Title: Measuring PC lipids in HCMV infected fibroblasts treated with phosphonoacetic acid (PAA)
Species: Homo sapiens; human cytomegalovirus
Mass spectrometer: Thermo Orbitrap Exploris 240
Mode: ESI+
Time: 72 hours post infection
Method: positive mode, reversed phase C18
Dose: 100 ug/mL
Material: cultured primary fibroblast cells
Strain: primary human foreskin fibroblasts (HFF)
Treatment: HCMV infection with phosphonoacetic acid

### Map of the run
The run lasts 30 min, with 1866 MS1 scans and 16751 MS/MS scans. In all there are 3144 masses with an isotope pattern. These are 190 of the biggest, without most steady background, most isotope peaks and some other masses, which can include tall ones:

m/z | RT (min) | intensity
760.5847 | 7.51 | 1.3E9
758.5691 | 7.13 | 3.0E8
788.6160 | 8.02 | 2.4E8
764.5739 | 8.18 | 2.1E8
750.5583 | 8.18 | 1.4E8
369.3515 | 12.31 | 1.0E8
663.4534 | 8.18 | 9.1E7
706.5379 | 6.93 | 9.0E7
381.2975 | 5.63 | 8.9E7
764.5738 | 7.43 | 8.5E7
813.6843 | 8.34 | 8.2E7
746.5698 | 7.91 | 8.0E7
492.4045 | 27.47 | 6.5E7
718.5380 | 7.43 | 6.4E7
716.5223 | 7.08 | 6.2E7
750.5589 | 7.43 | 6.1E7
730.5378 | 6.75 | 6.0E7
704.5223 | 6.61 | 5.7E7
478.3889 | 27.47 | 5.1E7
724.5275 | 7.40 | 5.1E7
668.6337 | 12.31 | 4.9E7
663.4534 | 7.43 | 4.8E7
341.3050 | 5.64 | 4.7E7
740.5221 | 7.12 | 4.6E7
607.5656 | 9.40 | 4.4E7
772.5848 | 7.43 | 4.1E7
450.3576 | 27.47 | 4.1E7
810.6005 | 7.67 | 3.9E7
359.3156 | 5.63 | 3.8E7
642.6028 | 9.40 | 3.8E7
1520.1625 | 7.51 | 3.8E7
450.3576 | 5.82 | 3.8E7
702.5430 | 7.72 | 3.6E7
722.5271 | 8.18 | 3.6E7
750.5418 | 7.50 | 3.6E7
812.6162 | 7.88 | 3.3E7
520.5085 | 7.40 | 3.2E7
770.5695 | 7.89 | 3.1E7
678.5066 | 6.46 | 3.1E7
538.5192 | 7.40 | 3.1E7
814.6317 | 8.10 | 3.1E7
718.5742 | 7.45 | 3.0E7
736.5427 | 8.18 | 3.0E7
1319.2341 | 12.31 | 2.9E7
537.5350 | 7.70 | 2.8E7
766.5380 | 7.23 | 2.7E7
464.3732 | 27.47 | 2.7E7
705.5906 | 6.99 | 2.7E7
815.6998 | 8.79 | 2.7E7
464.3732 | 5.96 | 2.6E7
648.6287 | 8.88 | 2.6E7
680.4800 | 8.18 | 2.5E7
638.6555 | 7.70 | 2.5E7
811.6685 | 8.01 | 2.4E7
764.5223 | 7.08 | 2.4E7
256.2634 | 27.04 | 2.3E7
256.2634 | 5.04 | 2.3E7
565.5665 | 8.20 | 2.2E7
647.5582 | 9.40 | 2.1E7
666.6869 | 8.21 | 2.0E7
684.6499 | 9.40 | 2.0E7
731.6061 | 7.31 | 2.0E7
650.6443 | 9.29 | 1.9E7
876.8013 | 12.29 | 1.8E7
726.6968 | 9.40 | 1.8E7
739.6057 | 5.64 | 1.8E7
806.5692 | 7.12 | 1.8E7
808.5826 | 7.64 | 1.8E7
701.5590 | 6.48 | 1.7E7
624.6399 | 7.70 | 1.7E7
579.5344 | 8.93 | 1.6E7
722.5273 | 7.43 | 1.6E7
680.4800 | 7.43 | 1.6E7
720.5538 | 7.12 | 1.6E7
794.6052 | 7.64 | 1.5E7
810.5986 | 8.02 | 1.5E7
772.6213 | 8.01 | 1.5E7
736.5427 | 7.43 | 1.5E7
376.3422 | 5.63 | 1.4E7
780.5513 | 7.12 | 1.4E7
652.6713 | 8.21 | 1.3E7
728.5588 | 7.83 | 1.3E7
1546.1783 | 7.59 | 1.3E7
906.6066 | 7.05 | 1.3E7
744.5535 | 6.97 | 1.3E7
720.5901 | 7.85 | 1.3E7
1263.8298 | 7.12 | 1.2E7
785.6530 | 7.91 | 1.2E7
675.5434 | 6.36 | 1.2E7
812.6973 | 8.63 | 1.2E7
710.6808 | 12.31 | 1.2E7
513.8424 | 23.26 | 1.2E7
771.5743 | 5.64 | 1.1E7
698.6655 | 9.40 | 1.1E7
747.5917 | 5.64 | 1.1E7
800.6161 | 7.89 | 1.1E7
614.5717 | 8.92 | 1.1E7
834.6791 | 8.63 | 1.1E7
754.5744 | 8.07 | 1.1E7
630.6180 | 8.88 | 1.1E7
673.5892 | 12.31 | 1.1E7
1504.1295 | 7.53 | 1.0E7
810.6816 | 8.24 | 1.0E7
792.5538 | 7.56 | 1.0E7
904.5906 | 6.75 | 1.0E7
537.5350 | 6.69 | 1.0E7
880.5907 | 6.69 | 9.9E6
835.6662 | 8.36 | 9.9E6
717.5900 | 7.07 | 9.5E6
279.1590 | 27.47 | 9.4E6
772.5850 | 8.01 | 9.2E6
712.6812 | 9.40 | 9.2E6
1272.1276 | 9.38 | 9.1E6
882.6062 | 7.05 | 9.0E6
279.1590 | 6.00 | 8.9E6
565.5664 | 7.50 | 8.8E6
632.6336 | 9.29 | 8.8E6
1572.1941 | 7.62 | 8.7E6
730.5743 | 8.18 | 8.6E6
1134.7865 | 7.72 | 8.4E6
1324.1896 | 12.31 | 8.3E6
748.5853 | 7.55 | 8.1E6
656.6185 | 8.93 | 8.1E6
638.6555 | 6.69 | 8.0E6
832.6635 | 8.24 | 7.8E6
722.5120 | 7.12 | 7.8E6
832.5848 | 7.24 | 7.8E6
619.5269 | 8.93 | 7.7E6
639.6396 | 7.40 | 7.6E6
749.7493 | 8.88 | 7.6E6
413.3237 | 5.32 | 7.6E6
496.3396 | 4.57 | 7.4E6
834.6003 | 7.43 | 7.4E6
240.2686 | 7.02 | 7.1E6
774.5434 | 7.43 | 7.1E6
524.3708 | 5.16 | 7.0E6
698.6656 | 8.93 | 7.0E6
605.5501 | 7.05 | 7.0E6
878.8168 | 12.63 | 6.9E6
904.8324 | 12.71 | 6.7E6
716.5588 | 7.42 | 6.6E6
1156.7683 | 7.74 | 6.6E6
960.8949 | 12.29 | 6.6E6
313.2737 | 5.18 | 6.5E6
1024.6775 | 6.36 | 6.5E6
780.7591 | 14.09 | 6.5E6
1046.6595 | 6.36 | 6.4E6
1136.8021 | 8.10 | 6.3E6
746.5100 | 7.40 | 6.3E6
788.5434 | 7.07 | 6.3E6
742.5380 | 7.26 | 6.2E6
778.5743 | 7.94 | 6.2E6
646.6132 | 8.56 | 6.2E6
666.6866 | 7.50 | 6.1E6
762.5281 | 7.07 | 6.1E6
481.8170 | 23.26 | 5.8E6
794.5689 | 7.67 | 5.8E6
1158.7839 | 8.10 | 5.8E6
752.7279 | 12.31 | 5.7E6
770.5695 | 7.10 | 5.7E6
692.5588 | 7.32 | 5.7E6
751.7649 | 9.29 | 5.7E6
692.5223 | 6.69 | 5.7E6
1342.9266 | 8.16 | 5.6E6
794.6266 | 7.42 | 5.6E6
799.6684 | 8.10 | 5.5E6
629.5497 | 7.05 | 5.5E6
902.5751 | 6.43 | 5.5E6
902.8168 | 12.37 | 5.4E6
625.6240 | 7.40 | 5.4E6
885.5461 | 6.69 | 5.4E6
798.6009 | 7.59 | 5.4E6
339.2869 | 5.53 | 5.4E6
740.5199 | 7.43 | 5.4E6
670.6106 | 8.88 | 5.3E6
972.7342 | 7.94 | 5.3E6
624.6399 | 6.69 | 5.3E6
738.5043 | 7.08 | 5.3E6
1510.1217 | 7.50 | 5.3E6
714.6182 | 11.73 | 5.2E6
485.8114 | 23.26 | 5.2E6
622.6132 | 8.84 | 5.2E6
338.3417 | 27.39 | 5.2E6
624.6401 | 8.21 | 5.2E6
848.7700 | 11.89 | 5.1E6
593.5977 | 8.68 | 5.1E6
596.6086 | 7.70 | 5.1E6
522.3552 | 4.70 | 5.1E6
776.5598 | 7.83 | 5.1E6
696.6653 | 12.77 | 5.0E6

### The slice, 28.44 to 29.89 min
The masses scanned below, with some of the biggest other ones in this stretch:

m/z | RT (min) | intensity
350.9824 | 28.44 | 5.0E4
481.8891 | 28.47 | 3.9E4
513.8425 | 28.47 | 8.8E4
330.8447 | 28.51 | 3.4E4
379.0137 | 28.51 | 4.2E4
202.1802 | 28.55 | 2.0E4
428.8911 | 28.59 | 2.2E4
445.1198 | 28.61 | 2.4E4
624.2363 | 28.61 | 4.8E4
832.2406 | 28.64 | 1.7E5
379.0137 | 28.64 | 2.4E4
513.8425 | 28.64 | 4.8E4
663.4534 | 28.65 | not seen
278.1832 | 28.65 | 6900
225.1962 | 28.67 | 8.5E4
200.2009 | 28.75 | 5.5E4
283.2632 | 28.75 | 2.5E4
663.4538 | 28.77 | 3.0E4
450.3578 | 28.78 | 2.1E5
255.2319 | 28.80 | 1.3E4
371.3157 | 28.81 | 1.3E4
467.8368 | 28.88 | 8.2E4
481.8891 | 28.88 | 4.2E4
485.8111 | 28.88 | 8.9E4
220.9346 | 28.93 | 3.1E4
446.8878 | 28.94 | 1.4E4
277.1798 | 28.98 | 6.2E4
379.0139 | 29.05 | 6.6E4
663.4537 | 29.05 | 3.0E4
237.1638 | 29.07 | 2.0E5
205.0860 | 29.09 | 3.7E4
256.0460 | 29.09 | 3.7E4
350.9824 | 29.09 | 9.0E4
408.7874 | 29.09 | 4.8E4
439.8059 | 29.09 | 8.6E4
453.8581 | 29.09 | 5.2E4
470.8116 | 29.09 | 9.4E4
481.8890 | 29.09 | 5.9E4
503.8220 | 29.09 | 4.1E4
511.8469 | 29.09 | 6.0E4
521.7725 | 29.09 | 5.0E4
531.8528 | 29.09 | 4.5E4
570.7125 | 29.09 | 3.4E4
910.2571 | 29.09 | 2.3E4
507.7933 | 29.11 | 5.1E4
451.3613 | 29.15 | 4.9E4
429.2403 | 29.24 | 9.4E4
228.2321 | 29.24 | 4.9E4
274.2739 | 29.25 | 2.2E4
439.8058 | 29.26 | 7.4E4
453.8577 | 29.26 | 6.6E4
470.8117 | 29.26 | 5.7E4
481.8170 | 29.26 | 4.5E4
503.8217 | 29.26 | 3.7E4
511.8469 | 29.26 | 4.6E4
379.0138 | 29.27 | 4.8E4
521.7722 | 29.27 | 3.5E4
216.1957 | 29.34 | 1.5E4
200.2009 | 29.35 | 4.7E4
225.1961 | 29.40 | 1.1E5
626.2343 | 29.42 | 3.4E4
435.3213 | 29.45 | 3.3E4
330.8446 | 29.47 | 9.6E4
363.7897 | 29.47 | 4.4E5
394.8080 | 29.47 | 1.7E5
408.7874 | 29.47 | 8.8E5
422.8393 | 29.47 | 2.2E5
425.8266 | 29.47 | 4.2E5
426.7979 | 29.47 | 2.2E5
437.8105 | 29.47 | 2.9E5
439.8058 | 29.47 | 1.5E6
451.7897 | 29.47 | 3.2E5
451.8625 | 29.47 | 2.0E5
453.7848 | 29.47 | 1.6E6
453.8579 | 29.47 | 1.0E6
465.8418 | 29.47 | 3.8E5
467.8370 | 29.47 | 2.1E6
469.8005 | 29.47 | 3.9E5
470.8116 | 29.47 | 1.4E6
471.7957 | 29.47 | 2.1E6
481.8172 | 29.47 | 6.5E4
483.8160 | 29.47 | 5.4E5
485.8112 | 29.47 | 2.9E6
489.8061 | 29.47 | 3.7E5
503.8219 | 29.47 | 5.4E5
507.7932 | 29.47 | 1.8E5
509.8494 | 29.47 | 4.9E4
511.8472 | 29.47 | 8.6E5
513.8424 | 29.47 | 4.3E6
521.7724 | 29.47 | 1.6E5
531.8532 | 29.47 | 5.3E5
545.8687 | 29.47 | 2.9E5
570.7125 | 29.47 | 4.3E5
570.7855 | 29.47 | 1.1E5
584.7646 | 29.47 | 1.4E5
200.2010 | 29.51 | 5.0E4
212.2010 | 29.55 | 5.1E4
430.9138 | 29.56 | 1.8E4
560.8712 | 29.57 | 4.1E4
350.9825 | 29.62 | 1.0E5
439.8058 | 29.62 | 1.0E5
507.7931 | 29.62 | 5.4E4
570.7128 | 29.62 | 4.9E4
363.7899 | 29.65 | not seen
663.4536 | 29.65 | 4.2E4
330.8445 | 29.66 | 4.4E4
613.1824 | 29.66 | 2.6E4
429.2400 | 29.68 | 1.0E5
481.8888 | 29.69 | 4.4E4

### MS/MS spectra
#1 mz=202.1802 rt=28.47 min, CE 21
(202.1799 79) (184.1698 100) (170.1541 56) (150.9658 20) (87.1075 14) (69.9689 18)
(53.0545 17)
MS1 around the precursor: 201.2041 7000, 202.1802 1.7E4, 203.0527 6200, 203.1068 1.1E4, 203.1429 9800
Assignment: Ion C11H24NO2+, likely [M+H]+ of C11H23NO2; structure open. Estimated probability 0.74.
Fragment ions:
- 202.1799 precursor
- 184.1698 C11H22NO+ (H2O lost)
- 170.1541 C10H20NO+ (CH4O lost)
Structure candidates for C11H23NO2 [M+H]+, most likely first:
- 11-aminoundecanoicacid, NCCCCCCCCCCC(=O)O 0.21
- none of these 0.79

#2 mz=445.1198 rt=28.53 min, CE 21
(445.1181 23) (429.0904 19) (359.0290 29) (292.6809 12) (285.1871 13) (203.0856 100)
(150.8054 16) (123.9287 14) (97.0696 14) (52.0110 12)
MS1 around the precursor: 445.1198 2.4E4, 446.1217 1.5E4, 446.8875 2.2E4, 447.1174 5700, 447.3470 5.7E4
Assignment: Reads as siloxane background ion. This scan alone may not settle the call. Estimated probability 0.93.

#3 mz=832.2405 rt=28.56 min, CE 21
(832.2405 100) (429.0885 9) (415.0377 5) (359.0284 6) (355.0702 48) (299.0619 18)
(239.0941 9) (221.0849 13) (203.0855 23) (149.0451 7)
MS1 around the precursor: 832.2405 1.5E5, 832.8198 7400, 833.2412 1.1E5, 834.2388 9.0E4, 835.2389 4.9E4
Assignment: Reads as siloxane background ion. Estimated probability 0.95.

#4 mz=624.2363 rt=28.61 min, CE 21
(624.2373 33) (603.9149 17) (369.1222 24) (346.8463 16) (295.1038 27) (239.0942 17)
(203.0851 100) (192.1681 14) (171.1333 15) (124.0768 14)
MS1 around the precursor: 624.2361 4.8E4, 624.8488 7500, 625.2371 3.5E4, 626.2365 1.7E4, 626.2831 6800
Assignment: Unknown.

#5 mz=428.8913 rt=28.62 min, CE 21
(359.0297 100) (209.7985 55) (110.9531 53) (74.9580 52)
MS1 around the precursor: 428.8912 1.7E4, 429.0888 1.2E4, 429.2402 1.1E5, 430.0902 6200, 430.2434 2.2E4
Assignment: Reads as inorganic or metal-containing ion. Estimated probability 0.65. The spectrum may be mixed.

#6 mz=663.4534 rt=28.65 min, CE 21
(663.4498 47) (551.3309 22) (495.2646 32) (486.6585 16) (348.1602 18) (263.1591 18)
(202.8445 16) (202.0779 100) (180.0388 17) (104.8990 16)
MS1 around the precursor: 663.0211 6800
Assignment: Tentative composition C42H64O4P+.

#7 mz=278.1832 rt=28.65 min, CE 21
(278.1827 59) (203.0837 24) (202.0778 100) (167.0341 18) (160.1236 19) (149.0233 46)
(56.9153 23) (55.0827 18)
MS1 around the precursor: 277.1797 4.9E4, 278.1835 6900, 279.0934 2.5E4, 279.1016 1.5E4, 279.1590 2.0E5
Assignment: Tentative composition C17H25O3+. What was isolated is the M+1 isotope of that ion. The spectrum may be mixed.

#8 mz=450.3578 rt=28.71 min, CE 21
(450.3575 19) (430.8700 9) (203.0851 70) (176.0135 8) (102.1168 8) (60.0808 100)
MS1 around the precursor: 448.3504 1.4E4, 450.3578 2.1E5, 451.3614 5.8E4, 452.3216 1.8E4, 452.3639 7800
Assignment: Tentative composition C27H48NO4+. Estimated probability 0.83.
Fragment ions:
- 450.3575 precursor
- 60.0808 C3H10N+

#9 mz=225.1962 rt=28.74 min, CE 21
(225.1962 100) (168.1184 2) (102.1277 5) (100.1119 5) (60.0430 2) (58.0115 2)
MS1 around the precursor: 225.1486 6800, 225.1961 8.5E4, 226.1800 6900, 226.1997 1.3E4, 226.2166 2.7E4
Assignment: Ion formula C13H25N2O+; adduct and structure open. Estimated probability 0.93.
Fragment ions:
- 225.1962 precursor
- 102.1277 C6H16N+
- 100.1119 C6H14N+
Structure candidates for C13H24N2O [M+H]+, most likely first:
- Dicyclohexylurea, O=C(NC1CCCCC1)NC1CCCCC1 0.36
- none of these 0.64

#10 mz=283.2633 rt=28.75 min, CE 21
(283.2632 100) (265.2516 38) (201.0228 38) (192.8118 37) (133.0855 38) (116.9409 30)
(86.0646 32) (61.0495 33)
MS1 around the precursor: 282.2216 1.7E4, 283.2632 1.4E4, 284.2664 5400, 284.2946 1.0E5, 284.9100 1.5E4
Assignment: Tentative composition C18H35O2+.

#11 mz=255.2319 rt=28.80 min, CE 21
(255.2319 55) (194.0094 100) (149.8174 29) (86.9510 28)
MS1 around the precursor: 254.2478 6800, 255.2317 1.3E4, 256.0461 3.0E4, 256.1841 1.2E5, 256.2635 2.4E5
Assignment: Tentative composition C16H31O2+. Some main peaks are unassigned, so the spectrum may be mixed.

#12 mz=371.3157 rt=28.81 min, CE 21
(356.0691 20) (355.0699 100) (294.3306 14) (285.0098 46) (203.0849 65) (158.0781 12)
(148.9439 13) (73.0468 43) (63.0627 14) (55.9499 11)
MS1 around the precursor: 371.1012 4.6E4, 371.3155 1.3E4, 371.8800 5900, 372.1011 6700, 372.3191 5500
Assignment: Reads as siloxane background ion. Estimated probability 0.95. The spectrum may be mixed.

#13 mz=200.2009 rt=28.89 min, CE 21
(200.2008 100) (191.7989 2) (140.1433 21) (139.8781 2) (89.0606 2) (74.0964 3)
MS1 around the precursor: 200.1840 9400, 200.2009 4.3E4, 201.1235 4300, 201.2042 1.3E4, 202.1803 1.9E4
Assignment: Ion formula C12H26NO+; adduct and structure open. Estimated probability 0.98.
Fragment ions:
- 200.2008 precursor
- 140.1433 C9H18N+ (C3H8O lost)
- 74.0964 C4H12N+

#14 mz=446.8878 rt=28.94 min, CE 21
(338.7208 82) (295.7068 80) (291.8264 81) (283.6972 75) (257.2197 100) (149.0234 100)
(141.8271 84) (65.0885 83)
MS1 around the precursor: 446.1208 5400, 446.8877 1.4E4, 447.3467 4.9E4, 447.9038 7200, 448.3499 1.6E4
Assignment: Reads as inorganic or metal-containing ion. Estimated probability 0.65. The spectrum may be mixed.

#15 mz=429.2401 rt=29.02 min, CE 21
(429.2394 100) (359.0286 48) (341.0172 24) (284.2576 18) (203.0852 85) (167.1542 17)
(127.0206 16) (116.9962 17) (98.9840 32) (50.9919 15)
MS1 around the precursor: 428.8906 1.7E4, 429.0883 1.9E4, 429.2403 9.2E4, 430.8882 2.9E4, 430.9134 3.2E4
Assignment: Reads as siloxane background ion. This scan alone may not settle the call. Estimated probability 0.93.

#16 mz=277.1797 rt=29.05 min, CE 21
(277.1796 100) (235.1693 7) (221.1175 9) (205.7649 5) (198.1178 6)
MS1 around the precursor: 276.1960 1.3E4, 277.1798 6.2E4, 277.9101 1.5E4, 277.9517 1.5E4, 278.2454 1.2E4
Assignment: Ion formula C17H25O3+; adduct and structure open. Estimated probability 0.94.
Fragment ions:
- 277.1796 precursor
- 235.1693 C15H23O2+ (C2H2O lost)
- 221.1175 C13H17O3+ (C4H8 lost)

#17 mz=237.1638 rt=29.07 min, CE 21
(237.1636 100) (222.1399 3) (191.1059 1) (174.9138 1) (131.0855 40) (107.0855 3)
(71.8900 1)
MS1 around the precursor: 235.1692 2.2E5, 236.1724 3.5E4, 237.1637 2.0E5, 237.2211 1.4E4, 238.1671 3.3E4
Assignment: Ion formula C18H21+; adduct and structure open. Estimated probability 0.99.
Fragment ions:
- 237.1636 precursor
- 131.0855 C10H11+
- 107.0855 C8H11+

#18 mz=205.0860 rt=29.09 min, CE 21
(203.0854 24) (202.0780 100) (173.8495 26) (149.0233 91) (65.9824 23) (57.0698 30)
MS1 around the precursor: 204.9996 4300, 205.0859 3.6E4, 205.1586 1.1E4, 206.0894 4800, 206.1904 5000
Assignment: Tentative composition C12H13O3+.

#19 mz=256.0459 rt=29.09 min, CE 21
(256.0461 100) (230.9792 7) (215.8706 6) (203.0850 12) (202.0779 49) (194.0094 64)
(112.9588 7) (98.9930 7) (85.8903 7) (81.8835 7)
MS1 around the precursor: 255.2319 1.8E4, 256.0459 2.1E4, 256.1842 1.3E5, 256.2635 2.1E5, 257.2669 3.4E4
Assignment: Tentative composition C11H14NO2S2+. This scan alone may not settle the call. The spectrum may be mixed.

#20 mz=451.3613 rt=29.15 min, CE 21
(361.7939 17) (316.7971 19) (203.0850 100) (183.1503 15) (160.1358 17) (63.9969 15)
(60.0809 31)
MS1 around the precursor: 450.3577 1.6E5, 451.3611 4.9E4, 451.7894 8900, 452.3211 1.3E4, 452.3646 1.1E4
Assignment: Tentative composition C27H48NO4+. What was isolated is the M+1 isotope of that ion.

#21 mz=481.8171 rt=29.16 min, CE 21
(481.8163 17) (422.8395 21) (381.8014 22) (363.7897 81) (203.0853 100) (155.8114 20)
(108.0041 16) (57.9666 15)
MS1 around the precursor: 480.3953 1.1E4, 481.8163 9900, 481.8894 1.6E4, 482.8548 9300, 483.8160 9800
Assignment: Reads as inorganic or metal-containing ion. Estimated probability 0.80. The spectrum may be mixed.

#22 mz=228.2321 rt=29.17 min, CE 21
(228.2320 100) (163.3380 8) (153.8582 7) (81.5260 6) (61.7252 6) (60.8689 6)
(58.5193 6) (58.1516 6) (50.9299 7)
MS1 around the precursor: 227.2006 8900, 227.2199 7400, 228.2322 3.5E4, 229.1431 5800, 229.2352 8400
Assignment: Ion formula C14H30NO+; adduct and structure open. This scan alone may not settle the call.

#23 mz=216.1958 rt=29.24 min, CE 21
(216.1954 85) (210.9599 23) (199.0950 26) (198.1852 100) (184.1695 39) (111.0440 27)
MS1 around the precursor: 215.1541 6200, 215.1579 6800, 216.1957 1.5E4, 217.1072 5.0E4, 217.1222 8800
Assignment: Ion C12H26NO2+, likely [M+H]+ of C12H25NO2; structure open. Estimated probability 0.73.
Fragment ions:
- 216.1954 precursor
- 198.1852 C12H24NO+ (H2O lost)
- 184.1695 C11H22NO+ (CH4O lost)
Structure candidates for C12H25NO2 [M+H]+, most likely first:
- butoctamide, CCCCC(CC)CNC(=O)CC(C)O 0.11
- none of these 0.89

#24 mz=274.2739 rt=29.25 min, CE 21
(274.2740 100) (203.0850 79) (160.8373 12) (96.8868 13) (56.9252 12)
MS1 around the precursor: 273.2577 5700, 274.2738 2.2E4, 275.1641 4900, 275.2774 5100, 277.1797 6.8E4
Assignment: Tentative composition C16H36NO2+. Some main peaks are unassigned, so the spectrum may be mixed.

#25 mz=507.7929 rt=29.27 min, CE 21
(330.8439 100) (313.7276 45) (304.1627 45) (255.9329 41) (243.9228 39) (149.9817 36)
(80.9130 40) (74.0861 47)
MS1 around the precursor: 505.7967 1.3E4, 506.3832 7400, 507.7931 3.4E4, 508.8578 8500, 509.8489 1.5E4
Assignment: Reads as inorganic or metal-containing ion. Estimated probability 0.65.

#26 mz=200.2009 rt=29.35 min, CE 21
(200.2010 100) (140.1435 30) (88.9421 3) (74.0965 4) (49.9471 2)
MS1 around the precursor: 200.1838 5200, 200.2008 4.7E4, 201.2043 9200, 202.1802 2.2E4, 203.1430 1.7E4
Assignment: Ion formula C12H26NO+; adduct and structure open. Estimated probability 0.98.
Fragment ions:
- 200.2010 precursor
- 140.1435 C9H18N+ (C3H8O lost)
- 74.0965 C4H12N+

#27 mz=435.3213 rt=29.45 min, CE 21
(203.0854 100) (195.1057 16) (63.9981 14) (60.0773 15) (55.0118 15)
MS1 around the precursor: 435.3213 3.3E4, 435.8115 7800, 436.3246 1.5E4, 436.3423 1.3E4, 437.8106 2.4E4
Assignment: Ranked ion formulas (unconfirmed): C25H43N2O4+ 0.10.

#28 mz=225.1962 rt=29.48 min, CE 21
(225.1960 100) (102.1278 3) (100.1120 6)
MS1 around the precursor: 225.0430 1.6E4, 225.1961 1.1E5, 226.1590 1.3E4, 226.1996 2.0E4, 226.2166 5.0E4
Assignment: [M+H]+ of C13H24N2O: Dicyclohexylurea, O=C(NC1CCCCC1)NC1CCCCC1. Estimated probability 0.92. Class: Organic carbonic acids and derivatives.
Fragment ions:
- 225.1960 precursor
- 102.1278 C6H16N+
- 100.1120 C6H14N+
Structure candidates for C13H24N2O [M+H]+, most likely first:
- Dicyclohexylurea, O=C(NC1CCCCC1)NC1CCCCC1 0.92
- none of these 0.08

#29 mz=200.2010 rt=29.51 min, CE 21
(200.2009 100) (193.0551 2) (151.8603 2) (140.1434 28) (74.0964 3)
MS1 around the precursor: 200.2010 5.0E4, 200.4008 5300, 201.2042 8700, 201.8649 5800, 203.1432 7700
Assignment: Ion formula C12H26NO+; adduct and structure open. Estimated probability 0.98.
Fragment ions:
- 200.2009 precursor
- 140.1434 C9H18N+ (C3H8O lost)
- 74.0964 C4H12N+

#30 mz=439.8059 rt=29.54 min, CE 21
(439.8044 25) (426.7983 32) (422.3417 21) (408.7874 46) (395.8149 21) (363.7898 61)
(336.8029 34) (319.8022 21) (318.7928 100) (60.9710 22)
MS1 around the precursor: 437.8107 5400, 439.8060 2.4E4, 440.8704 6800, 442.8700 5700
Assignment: Reads as inorganic or metal-containing ion. Estimated probability 0.80.

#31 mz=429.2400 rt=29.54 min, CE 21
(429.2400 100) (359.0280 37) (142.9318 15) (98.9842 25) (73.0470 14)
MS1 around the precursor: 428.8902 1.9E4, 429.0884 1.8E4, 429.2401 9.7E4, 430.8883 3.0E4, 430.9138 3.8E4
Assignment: Reads as siloxane background ion. This scan alone may not settle the call. Estimated probability 0.93.

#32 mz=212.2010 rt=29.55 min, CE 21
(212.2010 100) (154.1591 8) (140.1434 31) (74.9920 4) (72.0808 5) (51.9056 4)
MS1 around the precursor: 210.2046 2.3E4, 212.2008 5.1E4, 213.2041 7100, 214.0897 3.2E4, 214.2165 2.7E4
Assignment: Ion formula C13H26NO+; adduct and structure open. Estimated probability 0.98.
Fragment ions:
- 212.2010 precursor
- 154.1591 C10H20N+ (C3H6O lost)
- 140.1434 C9H18N+ (C4H8O lost)
- 72.0808 C4H10N+

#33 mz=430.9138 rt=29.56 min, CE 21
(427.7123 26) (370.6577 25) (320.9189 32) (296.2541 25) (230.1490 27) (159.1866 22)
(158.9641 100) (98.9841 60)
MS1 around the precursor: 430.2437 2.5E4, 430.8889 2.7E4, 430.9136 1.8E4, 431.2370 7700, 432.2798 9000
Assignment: Reads as salt cluster ion. Estimated probability 0.65. The spectrum may be mixed.

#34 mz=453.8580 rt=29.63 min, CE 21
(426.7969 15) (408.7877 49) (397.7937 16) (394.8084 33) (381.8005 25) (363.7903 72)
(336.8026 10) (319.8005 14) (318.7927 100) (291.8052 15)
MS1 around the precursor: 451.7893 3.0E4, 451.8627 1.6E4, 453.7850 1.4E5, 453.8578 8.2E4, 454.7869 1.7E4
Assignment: Reads as inorganic or metal-containing ion. Estimated probability 0.80. The spectrum may be mixed.

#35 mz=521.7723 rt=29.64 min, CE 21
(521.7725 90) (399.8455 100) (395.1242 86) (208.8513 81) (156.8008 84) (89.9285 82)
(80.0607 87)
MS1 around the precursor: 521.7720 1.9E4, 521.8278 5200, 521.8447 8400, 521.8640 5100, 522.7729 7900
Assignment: Reads as inorganic or metal-containing ion. Estimated probability 0.65.

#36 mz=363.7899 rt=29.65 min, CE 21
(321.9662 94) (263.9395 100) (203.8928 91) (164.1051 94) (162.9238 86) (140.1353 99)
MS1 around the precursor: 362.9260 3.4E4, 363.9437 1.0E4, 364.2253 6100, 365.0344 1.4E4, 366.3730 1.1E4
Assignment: Reads as inorganic or metal-containing ion. Estimated probability 0.65.

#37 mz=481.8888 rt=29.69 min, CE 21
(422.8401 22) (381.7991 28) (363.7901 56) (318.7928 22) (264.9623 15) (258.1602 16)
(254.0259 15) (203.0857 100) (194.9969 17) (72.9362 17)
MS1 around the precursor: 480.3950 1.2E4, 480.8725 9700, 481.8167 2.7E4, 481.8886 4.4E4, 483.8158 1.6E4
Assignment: Reads as inorganic or metal-containing ion. Estimated probability 0.80.

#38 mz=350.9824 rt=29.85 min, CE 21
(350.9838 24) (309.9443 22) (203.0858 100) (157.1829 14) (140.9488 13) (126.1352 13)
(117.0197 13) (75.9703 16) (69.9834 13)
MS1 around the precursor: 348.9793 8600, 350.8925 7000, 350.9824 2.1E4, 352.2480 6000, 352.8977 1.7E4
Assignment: Reads as inorganic or metal-containing ion. This scan alone may not settle the call. Estimated probability 0.78.

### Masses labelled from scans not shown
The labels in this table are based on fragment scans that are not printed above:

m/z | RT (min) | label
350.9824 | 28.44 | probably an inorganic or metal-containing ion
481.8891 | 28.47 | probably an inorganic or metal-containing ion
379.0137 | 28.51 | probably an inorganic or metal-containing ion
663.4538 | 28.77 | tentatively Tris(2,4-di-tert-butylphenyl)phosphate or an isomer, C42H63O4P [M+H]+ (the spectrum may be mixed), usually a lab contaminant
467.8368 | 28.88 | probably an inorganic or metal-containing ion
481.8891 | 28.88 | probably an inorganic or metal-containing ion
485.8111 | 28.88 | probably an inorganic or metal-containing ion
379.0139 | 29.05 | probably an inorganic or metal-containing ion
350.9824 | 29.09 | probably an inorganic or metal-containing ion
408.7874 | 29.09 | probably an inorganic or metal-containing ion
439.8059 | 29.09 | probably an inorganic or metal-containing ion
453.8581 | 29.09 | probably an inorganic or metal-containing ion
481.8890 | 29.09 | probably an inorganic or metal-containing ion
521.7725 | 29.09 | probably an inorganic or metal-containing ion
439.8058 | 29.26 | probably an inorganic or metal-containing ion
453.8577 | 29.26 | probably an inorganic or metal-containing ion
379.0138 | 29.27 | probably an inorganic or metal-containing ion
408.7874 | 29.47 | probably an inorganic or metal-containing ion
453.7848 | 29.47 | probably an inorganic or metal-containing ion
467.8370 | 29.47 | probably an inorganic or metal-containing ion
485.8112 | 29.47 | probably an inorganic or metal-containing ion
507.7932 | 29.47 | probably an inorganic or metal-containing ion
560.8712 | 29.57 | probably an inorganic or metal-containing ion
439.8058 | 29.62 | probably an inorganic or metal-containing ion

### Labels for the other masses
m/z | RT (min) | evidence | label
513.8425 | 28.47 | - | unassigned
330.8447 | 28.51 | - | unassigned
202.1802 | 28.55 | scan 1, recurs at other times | probably C11H23NO2 [M+H]+ (perhaps background, or a peak's tail)
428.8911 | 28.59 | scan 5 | probably an inorganic or metal-containing ion
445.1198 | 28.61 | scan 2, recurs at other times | probably a siloxane background ion (perhaps background, or a peak's tail)
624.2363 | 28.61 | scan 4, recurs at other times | unassigned (perhaps background, or a peak's tail)
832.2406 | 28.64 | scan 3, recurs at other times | probably a siloxane background ion (perhaps background, or a peak's tail)
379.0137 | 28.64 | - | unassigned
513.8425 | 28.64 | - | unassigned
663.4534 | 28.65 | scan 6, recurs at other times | tentatively C42H64O4P+ (not in the survey scan, so doubtful) (perhaps background, or a peak's tail)
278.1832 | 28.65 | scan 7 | perhaps an isotope peak of C17H25O3+
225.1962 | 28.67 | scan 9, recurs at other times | C13H25N2O+ (perhaps background, or a peak's tail)
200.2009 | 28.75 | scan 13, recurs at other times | C12H26NO+ (perhaps background, or a peak's tail)
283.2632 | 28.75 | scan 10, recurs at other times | tentatively C18H35O2+ (perhaps background, or a peak's tail)
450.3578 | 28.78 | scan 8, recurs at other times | tentatively C27H48NO4+ (perhaps background, or a peak's tail)
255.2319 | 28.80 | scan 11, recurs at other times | tentatively C16H31O2+ (the spectrum may be mixed) (perhaps background, or a peak's tail)
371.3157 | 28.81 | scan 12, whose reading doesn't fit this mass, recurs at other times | unassigned (perhaps background, or a peak's tail)
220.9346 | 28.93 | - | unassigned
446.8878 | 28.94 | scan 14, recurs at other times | probably an inorganic or metal-containing ion (perhaps background, or a peak's tail)
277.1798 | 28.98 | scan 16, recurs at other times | C17H25O3+ (perhaps background, or a peak's tail)
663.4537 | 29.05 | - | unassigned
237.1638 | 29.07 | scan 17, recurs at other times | C18H21+ (perhaps background, or a peak's tail)
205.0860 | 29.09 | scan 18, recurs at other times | tentatively C12H13O3+ (perhaps background, or a peak's tail)
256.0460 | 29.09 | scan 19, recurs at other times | tentatively C11H14NO2S2+ (the spectrum may be mixed) (perhaps background, or a peak's tail)
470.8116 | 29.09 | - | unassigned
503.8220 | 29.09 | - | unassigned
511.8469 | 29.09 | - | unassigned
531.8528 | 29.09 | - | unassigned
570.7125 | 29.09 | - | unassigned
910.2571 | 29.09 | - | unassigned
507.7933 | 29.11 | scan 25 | probably an inorganic or metal-containing ion
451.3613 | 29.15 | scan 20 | perhaps an isotope peak of C27H48NO4+
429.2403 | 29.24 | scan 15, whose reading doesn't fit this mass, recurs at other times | unassigned (perhaps background, or a peak's tail)
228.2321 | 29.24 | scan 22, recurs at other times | probably C14H30NO+ (perhaps background, or a peak's tail)
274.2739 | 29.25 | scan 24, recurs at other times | tentatively C16H36NO2+ (the spectrum may be mixed) (perhaps background, or a peak's tail)
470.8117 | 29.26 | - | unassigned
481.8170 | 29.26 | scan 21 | probably an inorganic or metal-containing ion
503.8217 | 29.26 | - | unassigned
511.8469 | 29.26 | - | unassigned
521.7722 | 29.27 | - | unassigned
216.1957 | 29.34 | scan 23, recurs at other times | probably C12H25NO2 [M+H]+ (perhaps background, or a peak's tail)
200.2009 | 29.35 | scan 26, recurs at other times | C12H26NO+ (perhaps background, or a peak's tail)
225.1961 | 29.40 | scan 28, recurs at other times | Dicyclohexylurea, C13H24N2O [M+H]+, usually a lab contaminant (perhaps background, or a peak's tail)
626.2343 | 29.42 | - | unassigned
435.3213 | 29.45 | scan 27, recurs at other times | unassigned (perhaps background, or a peak's tail)
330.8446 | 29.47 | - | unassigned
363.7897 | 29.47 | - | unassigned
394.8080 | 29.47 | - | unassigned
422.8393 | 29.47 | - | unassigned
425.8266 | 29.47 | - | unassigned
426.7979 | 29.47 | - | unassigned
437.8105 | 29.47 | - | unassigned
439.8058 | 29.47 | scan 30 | probably an inorganic or metal-containing ion
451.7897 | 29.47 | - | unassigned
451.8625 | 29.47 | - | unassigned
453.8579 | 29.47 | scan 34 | probably an inorganic or metal-containing ion
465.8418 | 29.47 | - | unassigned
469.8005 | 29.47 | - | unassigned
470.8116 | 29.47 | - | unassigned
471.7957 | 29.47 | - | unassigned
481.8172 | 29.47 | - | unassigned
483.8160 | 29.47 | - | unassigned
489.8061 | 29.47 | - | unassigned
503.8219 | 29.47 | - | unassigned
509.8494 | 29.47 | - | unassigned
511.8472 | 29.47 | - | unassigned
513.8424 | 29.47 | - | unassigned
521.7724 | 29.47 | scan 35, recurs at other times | probably an inorganic or metal-containing ion (perhaps background, or a peak's tail)
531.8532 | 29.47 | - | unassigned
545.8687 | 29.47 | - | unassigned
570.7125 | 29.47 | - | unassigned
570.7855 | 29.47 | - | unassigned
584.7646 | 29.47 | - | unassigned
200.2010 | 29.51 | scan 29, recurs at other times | C12H26NO+ (perhaps background, or a peak's tail)
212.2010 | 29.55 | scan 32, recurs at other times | C13H26NO+ (perhaps background, or a peak's tail)
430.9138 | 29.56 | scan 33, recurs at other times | probably a salt cluster ion (perhaps background, or a peak's tail)
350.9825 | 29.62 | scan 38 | probably an inorganic or metal-containing ion
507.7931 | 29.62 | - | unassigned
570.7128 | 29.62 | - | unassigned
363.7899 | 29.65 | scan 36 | probably an inorganic or metal-containing ion (not in the survey scan, so doubtful)
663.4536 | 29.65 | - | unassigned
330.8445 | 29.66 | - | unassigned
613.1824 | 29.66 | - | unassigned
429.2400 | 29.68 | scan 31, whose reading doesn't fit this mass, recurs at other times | unassigned (perhaps background, or a peak's tail)
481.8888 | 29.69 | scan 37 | probably an inorganic or metal-containing ion